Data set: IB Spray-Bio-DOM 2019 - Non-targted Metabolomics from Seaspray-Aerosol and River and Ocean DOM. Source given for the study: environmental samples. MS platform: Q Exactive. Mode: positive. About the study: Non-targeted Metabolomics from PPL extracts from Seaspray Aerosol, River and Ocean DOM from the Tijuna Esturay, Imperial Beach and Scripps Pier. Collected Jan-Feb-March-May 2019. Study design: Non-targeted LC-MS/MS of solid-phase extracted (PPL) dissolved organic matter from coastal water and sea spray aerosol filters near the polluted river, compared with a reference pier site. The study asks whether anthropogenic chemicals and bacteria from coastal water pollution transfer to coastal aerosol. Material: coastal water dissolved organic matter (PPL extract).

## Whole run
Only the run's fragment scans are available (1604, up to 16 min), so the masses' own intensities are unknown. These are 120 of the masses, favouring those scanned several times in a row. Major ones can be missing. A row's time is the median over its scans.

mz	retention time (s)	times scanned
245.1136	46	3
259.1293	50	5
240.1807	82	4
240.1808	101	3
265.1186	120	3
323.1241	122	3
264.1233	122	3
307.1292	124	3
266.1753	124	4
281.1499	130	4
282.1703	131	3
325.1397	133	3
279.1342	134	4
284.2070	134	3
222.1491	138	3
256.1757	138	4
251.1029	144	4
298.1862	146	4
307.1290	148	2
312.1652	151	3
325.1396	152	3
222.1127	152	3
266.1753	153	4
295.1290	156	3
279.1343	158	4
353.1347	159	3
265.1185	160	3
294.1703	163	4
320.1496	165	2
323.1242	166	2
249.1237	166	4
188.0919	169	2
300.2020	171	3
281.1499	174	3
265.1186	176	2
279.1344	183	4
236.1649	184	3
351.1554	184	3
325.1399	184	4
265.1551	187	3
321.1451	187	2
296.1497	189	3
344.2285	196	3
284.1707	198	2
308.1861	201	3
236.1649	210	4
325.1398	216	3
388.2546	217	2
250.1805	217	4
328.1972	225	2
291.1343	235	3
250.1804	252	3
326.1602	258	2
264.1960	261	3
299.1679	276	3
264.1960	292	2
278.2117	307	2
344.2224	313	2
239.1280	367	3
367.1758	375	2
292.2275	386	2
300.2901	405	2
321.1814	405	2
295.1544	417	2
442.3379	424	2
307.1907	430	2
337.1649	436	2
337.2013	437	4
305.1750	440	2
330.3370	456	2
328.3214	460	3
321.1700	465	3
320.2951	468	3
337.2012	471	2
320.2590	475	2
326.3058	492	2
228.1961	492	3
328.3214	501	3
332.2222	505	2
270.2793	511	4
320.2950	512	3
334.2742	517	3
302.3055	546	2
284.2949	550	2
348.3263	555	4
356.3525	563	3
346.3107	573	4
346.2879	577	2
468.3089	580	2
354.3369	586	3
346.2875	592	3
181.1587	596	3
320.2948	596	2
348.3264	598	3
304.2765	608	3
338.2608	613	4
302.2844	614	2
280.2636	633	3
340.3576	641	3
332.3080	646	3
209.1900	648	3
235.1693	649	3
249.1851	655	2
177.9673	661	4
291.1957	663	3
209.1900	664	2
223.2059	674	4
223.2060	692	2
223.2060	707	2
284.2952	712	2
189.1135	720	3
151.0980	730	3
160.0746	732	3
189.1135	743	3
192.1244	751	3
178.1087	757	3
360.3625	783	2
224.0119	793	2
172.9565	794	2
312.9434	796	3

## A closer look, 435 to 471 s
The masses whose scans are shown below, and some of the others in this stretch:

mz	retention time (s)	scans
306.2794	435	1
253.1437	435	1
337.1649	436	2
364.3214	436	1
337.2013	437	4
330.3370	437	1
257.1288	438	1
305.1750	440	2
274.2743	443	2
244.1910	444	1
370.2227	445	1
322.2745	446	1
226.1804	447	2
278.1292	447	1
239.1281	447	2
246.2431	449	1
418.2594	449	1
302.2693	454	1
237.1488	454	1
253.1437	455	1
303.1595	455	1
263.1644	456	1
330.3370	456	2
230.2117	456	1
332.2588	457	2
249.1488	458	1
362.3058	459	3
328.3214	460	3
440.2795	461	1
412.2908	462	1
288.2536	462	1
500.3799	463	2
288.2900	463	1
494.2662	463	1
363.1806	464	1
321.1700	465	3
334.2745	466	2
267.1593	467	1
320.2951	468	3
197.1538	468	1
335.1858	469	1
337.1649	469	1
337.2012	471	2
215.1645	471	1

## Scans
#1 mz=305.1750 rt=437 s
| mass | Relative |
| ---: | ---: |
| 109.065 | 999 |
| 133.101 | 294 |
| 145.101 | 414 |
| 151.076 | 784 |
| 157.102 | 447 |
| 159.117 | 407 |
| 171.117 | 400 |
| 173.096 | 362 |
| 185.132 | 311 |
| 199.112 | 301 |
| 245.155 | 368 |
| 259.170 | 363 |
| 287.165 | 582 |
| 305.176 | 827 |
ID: Composition C18H25O4+; not identified further.
Annotated peaks:
  305.176 C18H25O4+ (precursor)
  287.165 C18H23O3+ (loss of H2O)
  259.170 C17H23O2+ (loss of CH2O2)
  245.155 C16H21O2+ (loss of C2H4O2)
  199.112 C14H15O+
  185.132 C14H17+
  173.096 C12H13O+
  171.117 C13H15+
  159.117 C12H15+
  157.102 C12H13+
  151.076 C9H11O2+
  145.101 C11H13+
  133.101 C10H13+
  109.065 C7H9O+

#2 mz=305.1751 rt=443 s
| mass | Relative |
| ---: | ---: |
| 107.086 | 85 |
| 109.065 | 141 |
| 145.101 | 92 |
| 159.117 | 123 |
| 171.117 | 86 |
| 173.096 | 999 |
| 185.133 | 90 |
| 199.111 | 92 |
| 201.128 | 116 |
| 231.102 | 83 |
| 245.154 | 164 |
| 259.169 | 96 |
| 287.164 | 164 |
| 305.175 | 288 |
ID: Composition C18H25O4+; not identified further.
Annotated peaks:
  305.175 C18H25O4+ (precursor)
  287.164 C18H23O3+ (loss of H2O)
  259.169 C17H23O2+ (loss of CH2O2)
  245.154 C16H21O2+ (loss of C2H4O2)
  231.102 C14H15O3+ (loss of C4H10O)
  201.128 C14H17O+
  199.111 C14H15O+
  185.133 C14H17+
  173.096 C12H13O+
  171.117 C13H15+
  159.117 C12H15+
  145.101 C11H13+
  109.065 C7H9O+
  107.086 C8H11+

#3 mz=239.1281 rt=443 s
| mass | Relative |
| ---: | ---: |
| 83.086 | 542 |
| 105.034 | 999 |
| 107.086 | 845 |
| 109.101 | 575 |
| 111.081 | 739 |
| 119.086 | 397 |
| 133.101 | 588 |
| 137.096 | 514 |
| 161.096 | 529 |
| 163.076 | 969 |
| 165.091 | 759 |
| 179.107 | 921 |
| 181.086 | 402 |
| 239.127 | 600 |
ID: C13H19O4+; most likely C13H18O4 as [M+H]+. No structure assigned. Likely class: Benzene and substituted derivatives.
Annotated peaks:
  239.127 C13H19O4+ (precursor)
  181.086 C10H13O3+ (loss of C3H6O)
  179.107 C11H15O2+ (loss of C2H4O2)
  165.091 C10H13O2+ (loss of C3H6O2)
  163.076 C10H11O2+ (loss of C3H8O2)
  161.096 C11H13O+ (loss of C2H6O3)
  137.096 C9H13O+
  133.101 C10H13+
  119.086 C9H11+
  111.081 C7H11O+
  109.101 C8H13+
  107.086 C8H11+
  105.034 C7H5O+
  83.086 C6H11+

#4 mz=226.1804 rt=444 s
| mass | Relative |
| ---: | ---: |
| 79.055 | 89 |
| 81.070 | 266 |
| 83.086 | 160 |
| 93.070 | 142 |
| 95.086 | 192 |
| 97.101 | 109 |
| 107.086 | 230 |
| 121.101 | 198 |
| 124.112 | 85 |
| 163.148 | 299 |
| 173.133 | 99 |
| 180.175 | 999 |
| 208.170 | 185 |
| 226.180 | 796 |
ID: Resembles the [M+H-H2O]+ spectrum of Brassylic acid (O=C(O)CCCCCCCCCCCC(=O)O, m/z 227.1642); the precursor differs by +HN -O. Ion formula C13H24NO2+. Suggests O replaced by NH (such as acid to amide). The link is tentative.
Annotated peaks:
  226.180 C13H24NO2+ (precursor)
  208.170 C13H22NO+ (loss of H2O)
  180.175 C12H22N+ (loss of CH2O2)
  173.133 C13H17+ (loss of 2 H2O + NH3)
  163.148 C12H19+ (loss of CH5NO2)
  124.112 C8H14N+
  121.101 C9H13+
  107.086 C8H11+
  97.101 C7H13+
  95.086 C7H11+
  93.070 C7H9+
  83.086 C6H11+
  81.070 C6H9+
  79.055 C6H7+

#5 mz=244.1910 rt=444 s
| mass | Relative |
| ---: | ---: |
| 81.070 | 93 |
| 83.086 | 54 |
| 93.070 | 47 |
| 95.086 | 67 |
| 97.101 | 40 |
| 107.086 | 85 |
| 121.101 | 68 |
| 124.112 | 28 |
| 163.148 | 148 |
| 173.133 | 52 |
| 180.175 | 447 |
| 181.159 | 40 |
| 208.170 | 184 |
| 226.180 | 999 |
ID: C13H26NO3+; most likely C13H25NO3 as [M+H]+. No structure assigned. Likely class: Fatty Acyls.
Annotated peaks:
  226.180 C13H24NO2+ (loss of H2O)
  208.170 C13H22NO+ (loss of 2 H2O)
  181.159 C12H21O+ (loss of CH5NO2)
  180.175 C12H22N+ (loss of CH2O2 + H2O)
  173.133 C13H17+
  163.148 C12H19+
  121.101 C9H13+
  107.086 C8H11+
  95.086 C7H11+
  93.070 C7H9+
  83.086 C6H11+
  81.070 C6H9+
Chance of each structure for C13H25NO3 [M+H]+:
  13-amino-13-oxotridecanoic acid, NC(=O)CCCCCCCCCCCC(=O)O (in silico) (0.21)
  not listed (0.79)

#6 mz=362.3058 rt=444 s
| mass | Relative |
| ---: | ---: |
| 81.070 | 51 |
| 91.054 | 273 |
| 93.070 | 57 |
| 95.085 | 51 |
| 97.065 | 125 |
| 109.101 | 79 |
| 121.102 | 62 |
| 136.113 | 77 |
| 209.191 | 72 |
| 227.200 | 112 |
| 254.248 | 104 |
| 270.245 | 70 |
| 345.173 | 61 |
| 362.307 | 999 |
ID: Composition C23H40NO2+; not identified further. Likely class: Benzene and substituted derivatives.
Annotated peaks:
  362.307 C23H40NO2+ (precursor)
  254.248 C16H32NO+
  227.200 C14H27O2+
  209.191 C14H25O+
  136.113 C9H14N+
  121.102 C9H13+
  109.101 C8H13+
  97.065 C6H9O+
  95.085 C7H11+
  93.070 C7H9+
  91.054 C7H7+
  81.070 C6H9+

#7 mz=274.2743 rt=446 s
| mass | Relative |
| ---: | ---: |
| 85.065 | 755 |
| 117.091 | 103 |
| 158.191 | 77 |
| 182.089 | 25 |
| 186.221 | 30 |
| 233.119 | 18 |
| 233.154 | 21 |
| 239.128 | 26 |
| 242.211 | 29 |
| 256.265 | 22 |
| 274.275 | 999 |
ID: Composition C16H36NO2+; not identified further.
Annotated peaks:
  274.275 C16H36NO2+ (precursor)
  158.191 C10H24N+
  117.091 C6H13O2+
  85.065 C5H9O+

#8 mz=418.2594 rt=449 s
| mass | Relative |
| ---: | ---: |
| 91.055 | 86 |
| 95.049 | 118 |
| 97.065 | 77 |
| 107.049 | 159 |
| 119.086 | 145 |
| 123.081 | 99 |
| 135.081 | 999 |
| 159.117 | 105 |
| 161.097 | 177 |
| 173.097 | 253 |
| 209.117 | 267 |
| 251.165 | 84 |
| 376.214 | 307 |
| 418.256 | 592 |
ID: Precursor loses C3H6 to 376.214. Small ions: 159.117 C12H15+, 135.081 C9H11O+, 123.081 C8H11O+, 119.086 C9H11+, 107.049 C7H7O+, 97.065 C6H9O+, 95.049 C6H7O+, 91.055 C7H7+.

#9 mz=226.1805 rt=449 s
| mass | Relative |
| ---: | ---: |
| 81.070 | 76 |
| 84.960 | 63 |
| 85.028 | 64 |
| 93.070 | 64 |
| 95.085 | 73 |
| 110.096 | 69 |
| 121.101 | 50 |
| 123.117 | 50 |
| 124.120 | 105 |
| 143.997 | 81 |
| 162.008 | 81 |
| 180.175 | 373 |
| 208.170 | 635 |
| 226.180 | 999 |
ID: Elutes with scan 5, and the two masses fit one molecule, C13H25NO3, as [M+H]+ there and [M+H-H2O]+ here. So this ion is probably C13H24NO2+.
Annotated peaks:
  226.180 C13H24NO2+ (precursor)
  208.170 C13H22NO+ (loss of H2O)
  180.175 C12H22N+ (loss of CH2O2)
  123.117 C9H15+
  121.101 C9H13+
  110.096 C7H12N+
  95.085 C7H11+
  93.070 C7H9+
  85.028 C4H5O2+
  81.070 C6H9+

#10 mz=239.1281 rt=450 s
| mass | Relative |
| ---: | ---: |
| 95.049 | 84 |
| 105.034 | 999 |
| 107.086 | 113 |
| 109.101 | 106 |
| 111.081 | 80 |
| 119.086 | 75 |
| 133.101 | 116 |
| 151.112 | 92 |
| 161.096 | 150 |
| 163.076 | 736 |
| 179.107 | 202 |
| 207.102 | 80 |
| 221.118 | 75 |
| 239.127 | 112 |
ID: C13H19O4+; most likely C13H18O4 as [M+H]+. No structure assigned. Likely class: Benzene and substituted derivatives.
Annotated peaks:
  239.127 C13H19O4+ (precursor)
  221.118 C13H17O3+ (loss of H2O)
  207.102 C12H15O3+ (loss of CH4O)
  179.107 C11H15O2+ (loss of C2H4O2)
  163.076 C10H11O2+ (loss of C3H8O2)
  161.096 C11H13O+ (loss of C2H6O3)
  151.112 C10H15O+ (loss of C3H4O3)
  133.101 C10H13+
  119.086 C9H11+
  111.081 C7H11O+
  109.101 C8H13+
  107.086 C8H11+
  105.034 C7H5O+
  95.049 C6H7O+

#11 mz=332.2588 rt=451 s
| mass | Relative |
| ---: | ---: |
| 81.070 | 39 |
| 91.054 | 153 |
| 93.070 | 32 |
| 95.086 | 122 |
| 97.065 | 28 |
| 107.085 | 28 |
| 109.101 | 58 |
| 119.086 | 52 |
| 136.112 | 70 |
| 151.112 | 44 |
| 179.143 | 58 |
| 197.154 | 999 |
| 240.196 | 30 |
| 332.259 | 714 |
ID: Composition C21H34NO2+; not identified further.
Annotated peaks:
  332.259 C21H34NO2+ (precursor)
  197.154 C12H21O2+
  179.143 C12H19O+
  151.112 C10H15O+
  136.112 C9H14N+
  119.086 C9H11+
  109.101 C8H13+
  95.086 C7H11+
  91.054 C7H7+

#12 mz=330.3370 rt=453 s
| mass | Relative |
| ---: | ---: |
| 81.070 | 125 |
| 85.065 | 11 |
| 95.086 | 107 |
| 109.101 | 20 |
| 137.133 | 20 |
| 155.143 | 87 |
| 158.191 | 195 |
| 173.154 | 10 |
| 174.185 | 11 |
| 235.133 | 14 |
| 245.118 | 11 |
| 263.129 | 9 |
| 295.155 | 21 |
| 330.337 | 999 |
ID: Composition C20H44NO2+; not identified further.
Annotated peaks:
  330.337 C20H44NO2+ (precursor)
  174.185 C10H24NO+
  173.154 C10H21O2+
  158.191 C10H24N+
  155.143 C10H19O+
  137.133 C10H17+
  109.101 C8H13+
  95.086 C7H11+
  85.065 C5H9O+
  81.070 C6H9+

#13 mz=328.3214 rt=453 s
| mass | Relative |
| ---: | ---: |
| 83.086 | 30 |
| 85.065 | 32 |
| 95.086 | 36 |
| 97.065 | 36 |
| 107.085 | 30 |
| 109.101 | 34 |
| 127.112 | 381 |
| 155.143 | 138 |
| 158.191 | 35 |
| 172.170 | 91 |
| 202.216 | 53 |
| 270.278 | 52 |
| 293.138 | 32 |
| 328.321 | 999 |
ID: Composition C20H42NO2+; not identified further.
Annotated peaks:
  328.321 C20H42NO2+ (precursor)
  202.216 C12H28NO+
  172.170 C10H22NO+
  158.191 C10H24N+
  155.143 C10H19O+
  127.112 C8H15O+
  109.101 C8H13+
  107.085 C8H11+
  97.065 C6H9O+
  95.086 C7H11+
  85.065 C5H9O+
  83.086 C6H11+

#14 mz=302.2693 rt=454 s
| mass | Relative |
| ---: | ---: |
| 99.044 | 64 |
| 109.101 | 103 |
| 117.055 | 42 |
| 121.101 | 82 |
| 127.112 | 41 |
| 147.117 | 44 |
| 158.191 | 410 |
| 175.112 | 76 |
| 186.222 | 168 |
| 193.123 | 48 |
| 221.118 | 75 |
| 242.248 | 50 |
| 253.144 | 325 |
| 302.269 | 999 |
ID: Best ion formula, uncertain: C17H36NO3+.
Annotated peaks:
  302.269 C17H36NO3+ (precursor)
  242.248 C15H32NO+ (loss of C2H4O2)
  186.222 C12H28N+
  158.191 C10H24N+
  147.117 C11H15+
  127.112 C8H15O+
  121.101 C9H13+
  117.055 C5H9O3+
  109.101 C8H13+
  99.044 C5H7O2+

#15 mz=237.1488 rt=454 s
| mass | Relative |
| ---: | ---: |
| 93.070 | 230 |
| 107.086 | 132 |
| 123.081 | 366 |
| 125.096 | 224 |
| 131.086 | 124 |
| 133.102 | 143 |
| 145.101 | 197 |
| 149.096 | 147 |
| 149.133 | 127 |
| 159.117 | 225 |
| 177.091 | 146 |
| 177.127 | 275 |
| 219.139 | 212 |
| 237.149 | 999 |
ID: C14H21O3+; most likely C14H20O3 as [M+H]+. No structure assigned.
Annotated peaks:
  237.149 C14H21O3+ (precursor)
  219.139 C14H19O2+ (loss of H2O)
  177.127 C12H17O+ (loss of C2H4O2)
  177.091 C11H13O2+ (loss of C3H8O)
  159.117 C12H15+ (loss of C2H6O3)
  149.133 C11H17+ (loss of C3H4O3)
  149.096 C10H13O+ (loss of C4H8O2)
  145.101 C11H13+ (loss of C3H8O3)
  133.102 C10H13+
  131.086 C10H11+
  125.096 C8H13O+
  123.081 C8H11O+
  107.086 C8H11+
  93.070 C7H9+

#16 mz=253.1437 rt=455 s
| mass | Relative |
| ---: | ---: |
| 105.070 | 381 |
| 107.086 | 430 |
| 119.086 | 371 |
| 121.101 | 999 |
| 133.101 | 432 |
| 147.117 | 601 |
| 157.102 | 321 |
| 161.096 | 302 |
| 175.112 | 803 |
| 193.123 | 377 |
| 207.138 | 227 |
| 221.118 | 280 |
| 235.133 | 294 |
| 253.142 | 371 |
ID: Composition C14H21O4+; not identified further.
Annotated peaks:
  253.142 C14H21O4+ (precursor)
  235.133 C14H19O3+ (loss of H2O)
  221.118 C13H17O3+ (loss of CH4O)
  207.138 C13H19O2+ (loss of CH2O2)
  193.123 C12H17O2+ (loss of C2H4O2)
  175.112 C12H15O+ (loss of C2H6O3)
  161.096 C11H13O+ (loss of C3H8O3)
  157.102 C12H13+
  147.117 C11H15+
  133.101 C10H13+
  121.101 C9H13+
  119.086 C9H11+
  107.086 C8H11+
  105.070 C8H9+

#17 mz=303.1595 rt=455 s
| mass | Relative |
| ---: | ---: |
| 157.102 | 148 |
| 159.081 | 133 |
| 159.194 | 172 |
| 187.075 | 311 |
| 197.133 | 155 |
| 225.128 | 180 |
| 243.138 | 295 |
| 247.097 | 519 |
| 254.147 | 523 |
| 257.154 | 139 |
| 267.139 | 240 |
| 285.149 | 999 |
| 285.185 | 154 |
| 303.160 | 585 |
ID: Composition C18H23O4+; not identified further.
Annotated peaks:
  303.160 C18H23O4+ (precursor)
  285.149 C18H21O3+ (loss of H2O)
  267.139 C18H19O2+ (loss of 2 H2O)
  257.154 C17H21O2+ (loss of CH2O2)
  247.097 C14H15O4+ (loss of C4H8)
  243.138 C16H19O2+ (loss of C2H4O2)
  225.128 C16H17O+ (loss of C2H6O3)
  197.133 C15H17+
  187.075 C12H11O2+
  159.081 C11H11O+
  157.102 C12H13+

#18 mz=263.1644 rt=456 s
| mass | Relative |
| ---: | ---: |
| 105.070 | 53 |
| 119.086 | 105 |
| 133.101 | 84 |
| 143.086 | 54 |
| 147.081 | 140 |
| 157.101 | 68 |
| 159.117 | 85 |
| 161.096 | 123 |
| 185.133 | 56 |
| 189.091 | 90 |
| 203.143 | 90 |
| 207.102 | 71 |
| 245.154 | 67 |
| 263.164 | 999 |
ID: Composition C16H23O3+; not identified further.
Annotated peaks:
  263.164 C16H23O3+ (precursor)
  245.154 C16H21O2+ (loss of H2O)
  207.102 C12H15O3+ (loss of C4H8)
  203.143 C14H19O+ (loss of C2H4O2)
  189.091 C12H13O2+ (loss of C4H10O)
  185.133 C14H17+ (loss of C2H6O3)
  161.096 C11H13O+
  159.117 C12H15+
  157.101 C12H13+
  147.081 C10H11O+
  143.086 C11H11+
  133.101 C10H13+
  119.086 C9H11+
  105.070 C8H9+

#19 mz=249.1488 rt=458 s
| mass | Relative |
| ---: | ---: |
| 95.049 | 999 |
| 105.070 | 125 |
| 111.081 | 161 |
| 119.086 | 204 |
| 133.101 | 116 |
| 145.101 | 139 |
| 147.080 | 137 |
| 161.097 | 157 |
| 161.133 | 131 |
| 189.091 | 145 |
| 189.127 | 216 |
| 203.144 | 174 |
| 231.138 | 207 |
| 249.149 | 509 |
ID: C15H21O3+; most likely C15H20O3 as [M+H]+. No structure assigned.
Annotated peaks:
  249.149 C15H21O3+ (precursor)
  231.138 C15H19O2+ (loss of H2O)
  203.144 C14H19O+ (loss of CH2O2)
  189.127 C13H17O+ (loss of C2H4O2)
  189.091 C12H13O2+ (loss of C3H8O)
  161.133 C12H17+ (loss of C3H4O3)
  161.097 C11H13O+ (loss of C4H8O2)
  147.080 C10H11O+
  145.101 C11H13+
  133.101 C10H13+
  119.086 C9H11+
  111.081 C7H11O+
  105.070 C8H9+
  95.049 C6H7O+

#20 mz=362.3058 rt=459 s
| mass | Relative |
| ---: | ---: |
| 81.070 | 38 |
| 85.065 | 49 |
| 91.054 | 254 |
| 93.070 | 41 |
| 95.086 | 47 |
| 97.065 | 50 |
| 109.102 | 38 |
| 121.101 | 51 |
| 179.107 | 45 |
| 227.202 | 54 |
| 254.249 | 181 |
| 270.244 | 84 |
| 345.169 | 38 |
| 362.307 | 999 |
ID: C23H40NO2+; most likely C23H40NO2 as [M]+. No structure assigned. Likely class: Benzene and substituted derivatives.
Annotated peaks:
  362.307 C23H40NO2+ (precursor)
  254.249 C16H32NO+
  179.107 C11H15O2+
  121.101 C9H13+
  109.102 C8H13+
  97.065 C6H9O+
  95.086 C7H11+
  93.070 C7H9+
  91.054 C7H7+
  85.065 C5H9O+
  81.070 C6H9+

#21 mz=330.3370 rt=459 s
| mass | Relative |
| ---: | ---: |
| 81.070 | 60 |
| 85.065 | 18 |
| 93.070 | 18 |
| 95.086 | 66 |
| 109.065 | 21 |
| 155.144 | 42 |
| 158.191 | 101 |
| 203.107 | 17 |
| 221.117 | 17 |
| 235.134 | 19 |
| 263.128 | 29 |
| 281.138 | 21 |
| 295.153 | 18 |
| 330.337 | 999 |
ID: Composition C20H44NO2+; not identified further.
Annotated peaks:
  330.337 C20H44NO2+ (precursor)
  158.191 C10H24N+
  155.144 C10H19O+
  95.086 C7H11+
  93.070 C7H9+
  85.065 C5H9O+
  81.070 C6H9+

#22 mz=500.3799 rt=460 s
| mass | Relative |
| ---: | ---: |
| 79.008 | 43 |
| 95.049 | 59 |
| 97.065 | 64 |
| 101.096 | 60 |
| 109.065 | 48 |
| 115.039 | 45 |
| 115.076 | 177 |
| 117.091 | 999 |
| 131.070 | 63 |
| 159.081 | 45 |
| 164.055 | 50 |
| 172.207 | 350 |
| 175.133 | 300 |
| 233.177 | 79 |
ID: Composition C24H54NO9+; not identified further. Likely class: Organooxygen compounds.
Annotated peaks:
  175.133 C9H19O3+
  172.207 C11H26N+
  164.055 C5H10NO5+
  159.081 C11H11O+
  131.070 C6H11O3+
  117.091 C6H13O2+
  115.076 C6H11O2+
  115.039 C5H7O3+
  109.065 C7H9O+
  101.096 C6H13O+
  97.065 C6H9O+
  95.049 C6H7O+

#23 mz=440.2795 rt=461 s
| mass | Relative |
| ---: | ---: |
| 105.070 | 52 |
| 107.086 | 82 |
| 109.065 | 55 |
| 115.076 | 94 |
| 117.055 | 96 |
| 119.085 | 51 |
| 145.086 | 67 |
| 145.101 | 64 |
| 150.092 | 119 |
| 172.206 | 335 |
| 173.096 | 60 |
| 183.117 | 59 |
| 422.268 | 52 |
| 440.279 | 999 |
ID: Best ion formula, uncertain: C27H38NO4+.
Annotated peaks:
  440.279 C27H38NO4+ (precursor)
  183.117 C14H15+
  173.096 C12H13O+
  172.206 C11H26N+
  150.092 C9H12NO+
  145.101 C11H13+
  145.086 C7H13O3+
  119.085 C9H11+
  117.055 C5H9O3+
  115.076 C6H11O2+
  109.065 C7H9O+
  107.086 C8H11+
  105.070 C8H9+

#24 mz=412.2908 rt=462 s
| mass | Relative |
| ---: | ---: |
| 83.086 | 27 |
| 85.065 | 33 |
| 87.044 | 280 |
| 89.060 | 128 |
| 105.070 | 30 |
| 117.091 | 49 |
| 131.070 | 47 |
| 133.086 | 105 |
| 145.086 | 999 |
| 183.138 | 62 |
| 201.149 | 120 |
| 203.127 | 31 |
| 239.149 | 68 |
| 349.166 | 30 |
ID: C19H42NO8+; most likely C19H38O8 as [M+NH4]+. No structure assigned.
Annotated peaks:
  239.149 C10H23O6+
  201.149 C11H21O3+
  183.138 C11H19O2+
  145.086 C7H13O3+
  133.086 C6H13O3+
  131.070 C6H11O3+
  117.091 C6H13O2+
  89.060 C4H9O2+
  87.044 C4H7O2+

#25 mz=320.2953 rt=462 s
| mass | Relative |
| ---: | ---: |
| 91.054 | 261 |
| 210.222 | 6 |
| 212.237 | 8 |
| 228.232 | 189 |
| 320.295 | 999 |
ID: Composition C21H38NO+; not identified further.
Annotated peaks:
  320.295 C21H38NO+ (precursor)
  228.232 C14H30NO+ (loss of C7H8)
  91.054 C7H7+
Chance of each structure for C21H38NO [M]+:
  benzyl-(2-hydroxydodecyl)-dimethylazanium, CCCCCCCCCCC(O)C[N+](C)(C)Cc1ccccc1 (0.18)
  benzyl-(12-hydroxydodecyl)-dimethylazanium, C[N+](C)(CCCCCCCCCCCCO)Cc1ccccc1 (0.12)
  benzyl-(11-hydroxydodecyl)-dimethylazanium, CC(O)CCCCCCCCCC[N+](C)(C)Cc1ccccc1 (0.05)
  not listed (0.65)

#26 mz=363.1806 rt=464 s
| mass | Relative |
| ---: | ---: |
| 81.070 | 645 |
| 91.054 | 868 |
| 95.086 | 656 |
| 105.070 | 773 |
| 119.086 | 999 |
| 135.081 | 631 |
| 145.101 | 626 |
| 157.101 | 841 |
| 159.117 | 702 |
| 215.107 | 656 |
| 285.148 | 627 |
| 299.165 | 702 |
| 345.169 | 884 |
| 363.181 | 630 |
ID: C20H27O6+; most likely C20H26O6 as [M+H]+. No structure assigned.
Annotated peaks:
  363.181 C20H27O6+ (precursor)
  345.169 C20H25O5+ (loss of H2O)
  299.165 C19H23O3+ (loss of CH2O2 + H2O)
  285.148 C18H21O3+ (loss of C2H6O3)
  215.107 C14H15O2+
  159.117 C12H15+
  157.101 C12H13+
  145.101 C11H13+
  135.081 C9H11O+
  119.086 C9H11+
  105.070 C8H9+
  95.086 C7H11+
  91.054 C7H7+
  81.070 C6H9+

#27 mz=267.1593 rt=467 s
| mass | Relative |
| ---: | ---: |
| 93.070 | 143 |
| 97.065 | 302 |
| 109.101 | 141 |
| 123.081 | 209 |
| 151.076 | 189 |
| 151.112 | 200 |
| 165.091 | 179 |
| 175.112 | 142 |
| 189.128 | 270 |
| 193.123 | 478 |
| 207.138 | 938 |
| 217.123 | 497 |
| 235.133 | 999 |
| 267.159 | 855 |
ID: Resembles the [M+H]+ spectrum of Methyl jasmonate (CCC=CCC1C(=O)CCC1CC(=O)OC, m/z 225.1485); the precursor differs by +C2H2O. Ion C15H23O4+, neutral C15H22O4. The formula is firmer than the structure.
Annotated peaks:
  267.159 C15H23O4+ (precursor)
  235.133 C14H19O3+ (loss of CH4O)
  217.123 C14H17O2+
  207.138 C13H19O2+ (loss of C2H4O2)
  193.123 C12H17O2+ (loss of C3H6O2)
  189.128 C13H17O+ (loss of C2H6O3)
  175.112 C12H15O+ (loss of C3H8O3)
  165.091 C10H13O2+
  151.112 C10H15O+
  151.076 C9H11O2+
  123.081 C8H11O+
  109.101 C8H13+
  97.065 C6H9O+
  93.070 C7H9+

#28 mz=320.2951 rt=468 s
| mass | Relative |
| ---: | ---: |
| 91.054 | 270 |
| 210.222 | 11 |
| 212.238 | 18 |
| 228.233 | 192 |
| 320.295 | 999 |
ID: Composition C21H38NO+; not identified further. Likely class: Benzene and substituted derivatives.
Annotated peaks:
  320.295 C21H38NO+ (precursor)
  228.233 C14H30NO+ (loss of C7H8)
  212.238 C14H30N+
  210.222 C14H28N+
  91.054 C7H7+
Chance of each structure for C21H38NO [M]+:
  benzyl-(2-hydroxydodecyl)-dimethylazanium, CCCCCCCCCCC(O)C[N+](C)(C)Cc1ccccc1 (0.18)
  benzyl-(12-hydroxydodecyl)-dimethylazanium, C[N+](C)(CCCCCCCCCCCCO)Cc1ccccc1 (0.12)
  benzyl-(11-hydroxydodecyl)-dimethylazanium, CC(O)CCCCCCCCCC[N+](C)(C)Cc1ccccc1 (0.05)
  not listed (0.65)

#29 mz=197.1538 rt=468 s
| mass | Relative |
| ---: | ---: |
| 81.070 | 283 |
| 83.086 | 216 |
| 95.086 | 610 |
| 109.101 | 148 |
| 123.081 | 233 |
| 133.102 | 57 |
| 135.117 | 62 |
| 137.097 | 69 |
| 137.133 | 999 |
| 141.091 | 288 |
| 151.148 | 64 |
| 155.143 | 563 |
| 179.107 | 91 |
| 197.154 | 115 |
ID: Composition C12H21O2+; not identified further.
Annotated peaks:
  197.154 C12H21O2+ (precursor)
  155.143 C10H19O+ (loss of C2H2O)
  151.148 C11H19+ (loss of CH2O2)
  141.091 C8H13O2+ (loss of C4H8)
  137.133 C10H17+ (loss of C2H4O2)
  137.097 C9H13O+ (loss of C3H8O)
  135.117 C10H15+ (loss of C2H6O2)
  133.102 C10H13+
  123.081 C8H11O+ (loss of C4H10O)
  109.101 C8H13+ (loss of C4H8O2)
  95.086 C7H11+
  83.086 C6H11+
  81.070 C6H9+

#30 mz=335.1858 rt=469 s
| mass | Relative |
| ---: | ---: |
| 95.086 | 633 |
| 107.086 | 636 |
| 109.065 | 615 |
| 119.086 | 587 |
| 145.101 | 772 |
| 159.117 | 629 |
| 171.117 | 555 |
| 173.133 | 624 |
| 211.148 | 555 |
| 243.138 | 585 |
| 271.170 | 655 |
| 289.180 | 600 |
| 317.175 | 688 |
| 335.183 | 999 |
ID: Composition C19H27O5+; not identified further.
Annotated peaks:
  335.183 C19H27O5+ (precursor)
  317.175 C19H25O4+ (loss of H2O)
  289.180 C18H25O3+ (loss of CH2O2)
  271.170 C18H23O2+ (loss of CH2O2 + H2O)
  243.138 C16H19O2+ (loss of C3H8O3)
  211.148 C16H19+
  173.133 C13H17+
  171.117 C13H15+
  159.117 C12H15+
  145.101 C11H13+
  119.086 C9H11+
  109.065 C7H9O+
  107.086 C8H11+
  95.086 C7H11+

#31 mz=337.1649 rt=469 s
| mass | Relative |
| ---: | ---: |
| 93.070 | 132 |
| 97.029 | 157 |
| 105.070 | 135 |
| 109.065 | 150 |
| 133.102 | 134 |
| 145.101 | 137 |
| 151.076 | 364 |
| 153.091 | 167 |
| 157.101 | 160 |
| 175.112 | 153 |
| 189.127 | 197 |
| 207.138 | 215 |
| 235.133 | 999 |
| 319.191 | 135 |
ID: Composition C18H25O6+; not identified further.
Annotated peaks:
  235.133 C14H19O3+
  207.138 C13H19O2+
  189.127 C13H17O+
  175.112 C12H15O+
  157.101 C12H13+
  153.091 C9H13O2+
  151.076 C9H11O2+
  145.101 C11H13+
  133.102 C10H13+
  109.065 C7H9O+
  105.070 C8H9+
  97.029 C5H5O2+
  93.070 C7H9+

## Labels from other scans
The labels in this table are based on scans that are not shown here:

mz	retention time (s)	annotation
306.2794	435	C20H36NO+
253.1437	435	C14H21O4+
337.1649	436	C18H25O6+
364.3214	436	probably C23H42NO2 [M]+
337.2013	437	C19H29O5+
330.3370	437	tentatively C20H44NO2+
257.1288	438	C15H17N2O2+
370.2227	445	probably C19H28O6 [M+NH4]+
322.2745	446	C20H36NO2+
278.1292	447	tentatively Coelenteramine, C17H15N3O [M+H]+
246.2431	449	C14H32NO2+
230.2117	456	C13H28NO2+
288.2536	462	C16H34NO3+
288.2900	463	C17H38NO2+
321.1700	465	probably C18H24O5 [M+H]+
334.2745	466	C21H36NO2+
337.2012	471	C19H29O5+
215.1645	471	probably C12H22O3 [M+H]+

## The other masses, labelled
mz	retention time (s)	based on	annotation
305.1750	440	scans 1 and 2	C18H25O4+
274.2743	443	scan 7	C16H36NO2+
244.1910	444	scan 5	probably C13H25NO3 [M+H]+
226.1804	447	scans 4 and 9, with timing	probably [M+H-H2O]+ of the molecule that gives 244.1910 (C13H25NO3)
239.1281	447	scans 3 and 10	probably C13H18O4 [M+H]+
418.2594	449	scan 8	unassigned
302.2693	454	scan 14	tentatively C17H36NO3+
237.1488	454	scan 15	probably C14H20O3 [M+H]+
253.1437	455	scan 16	C14H21O4+
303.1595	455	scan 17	C18H23O4+
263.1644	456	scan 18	C16H23O3+
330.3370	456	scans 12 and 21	C20H44NO2+
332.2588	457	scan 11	C21H34NO2+
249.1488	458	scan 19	probably C15H20O3 [M+H]+
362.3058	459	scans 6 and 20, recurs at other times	probably C23H40NO2 [M]+ (perhaps background, or a peak's tail)
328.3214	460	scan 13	C20H42NO2+
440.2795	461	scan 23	tentatively C27H38NO4+
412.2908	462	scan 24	probably C19H38O8 [M+NH4]+
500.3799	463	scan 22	C24H54NO9+
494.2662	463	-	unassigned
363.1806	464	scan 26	probably C20H26O6 [M+H]+
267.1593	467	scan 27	probably C15H22O4 [M+H]+
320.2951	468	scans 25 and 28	C21H38NO+
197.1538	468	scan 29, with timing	probably [M+H-H2O]+ of the molecule that gives 215.1645 (C12H22O3)
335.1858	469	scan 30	C19H27O5+
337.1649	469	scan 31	C18H25O6+

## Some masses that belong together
- At 444 s, 2 masses probably come from one molecule, C13H25NO3: 244.1910 [M+H]+ and 226.1804 [M+H-H2O]+.
- At 471 s, 2 masses probably come from one molecule, C12H22O3: 215.1645 [M+H]+ and 197.1538 [M+H-H2O]+.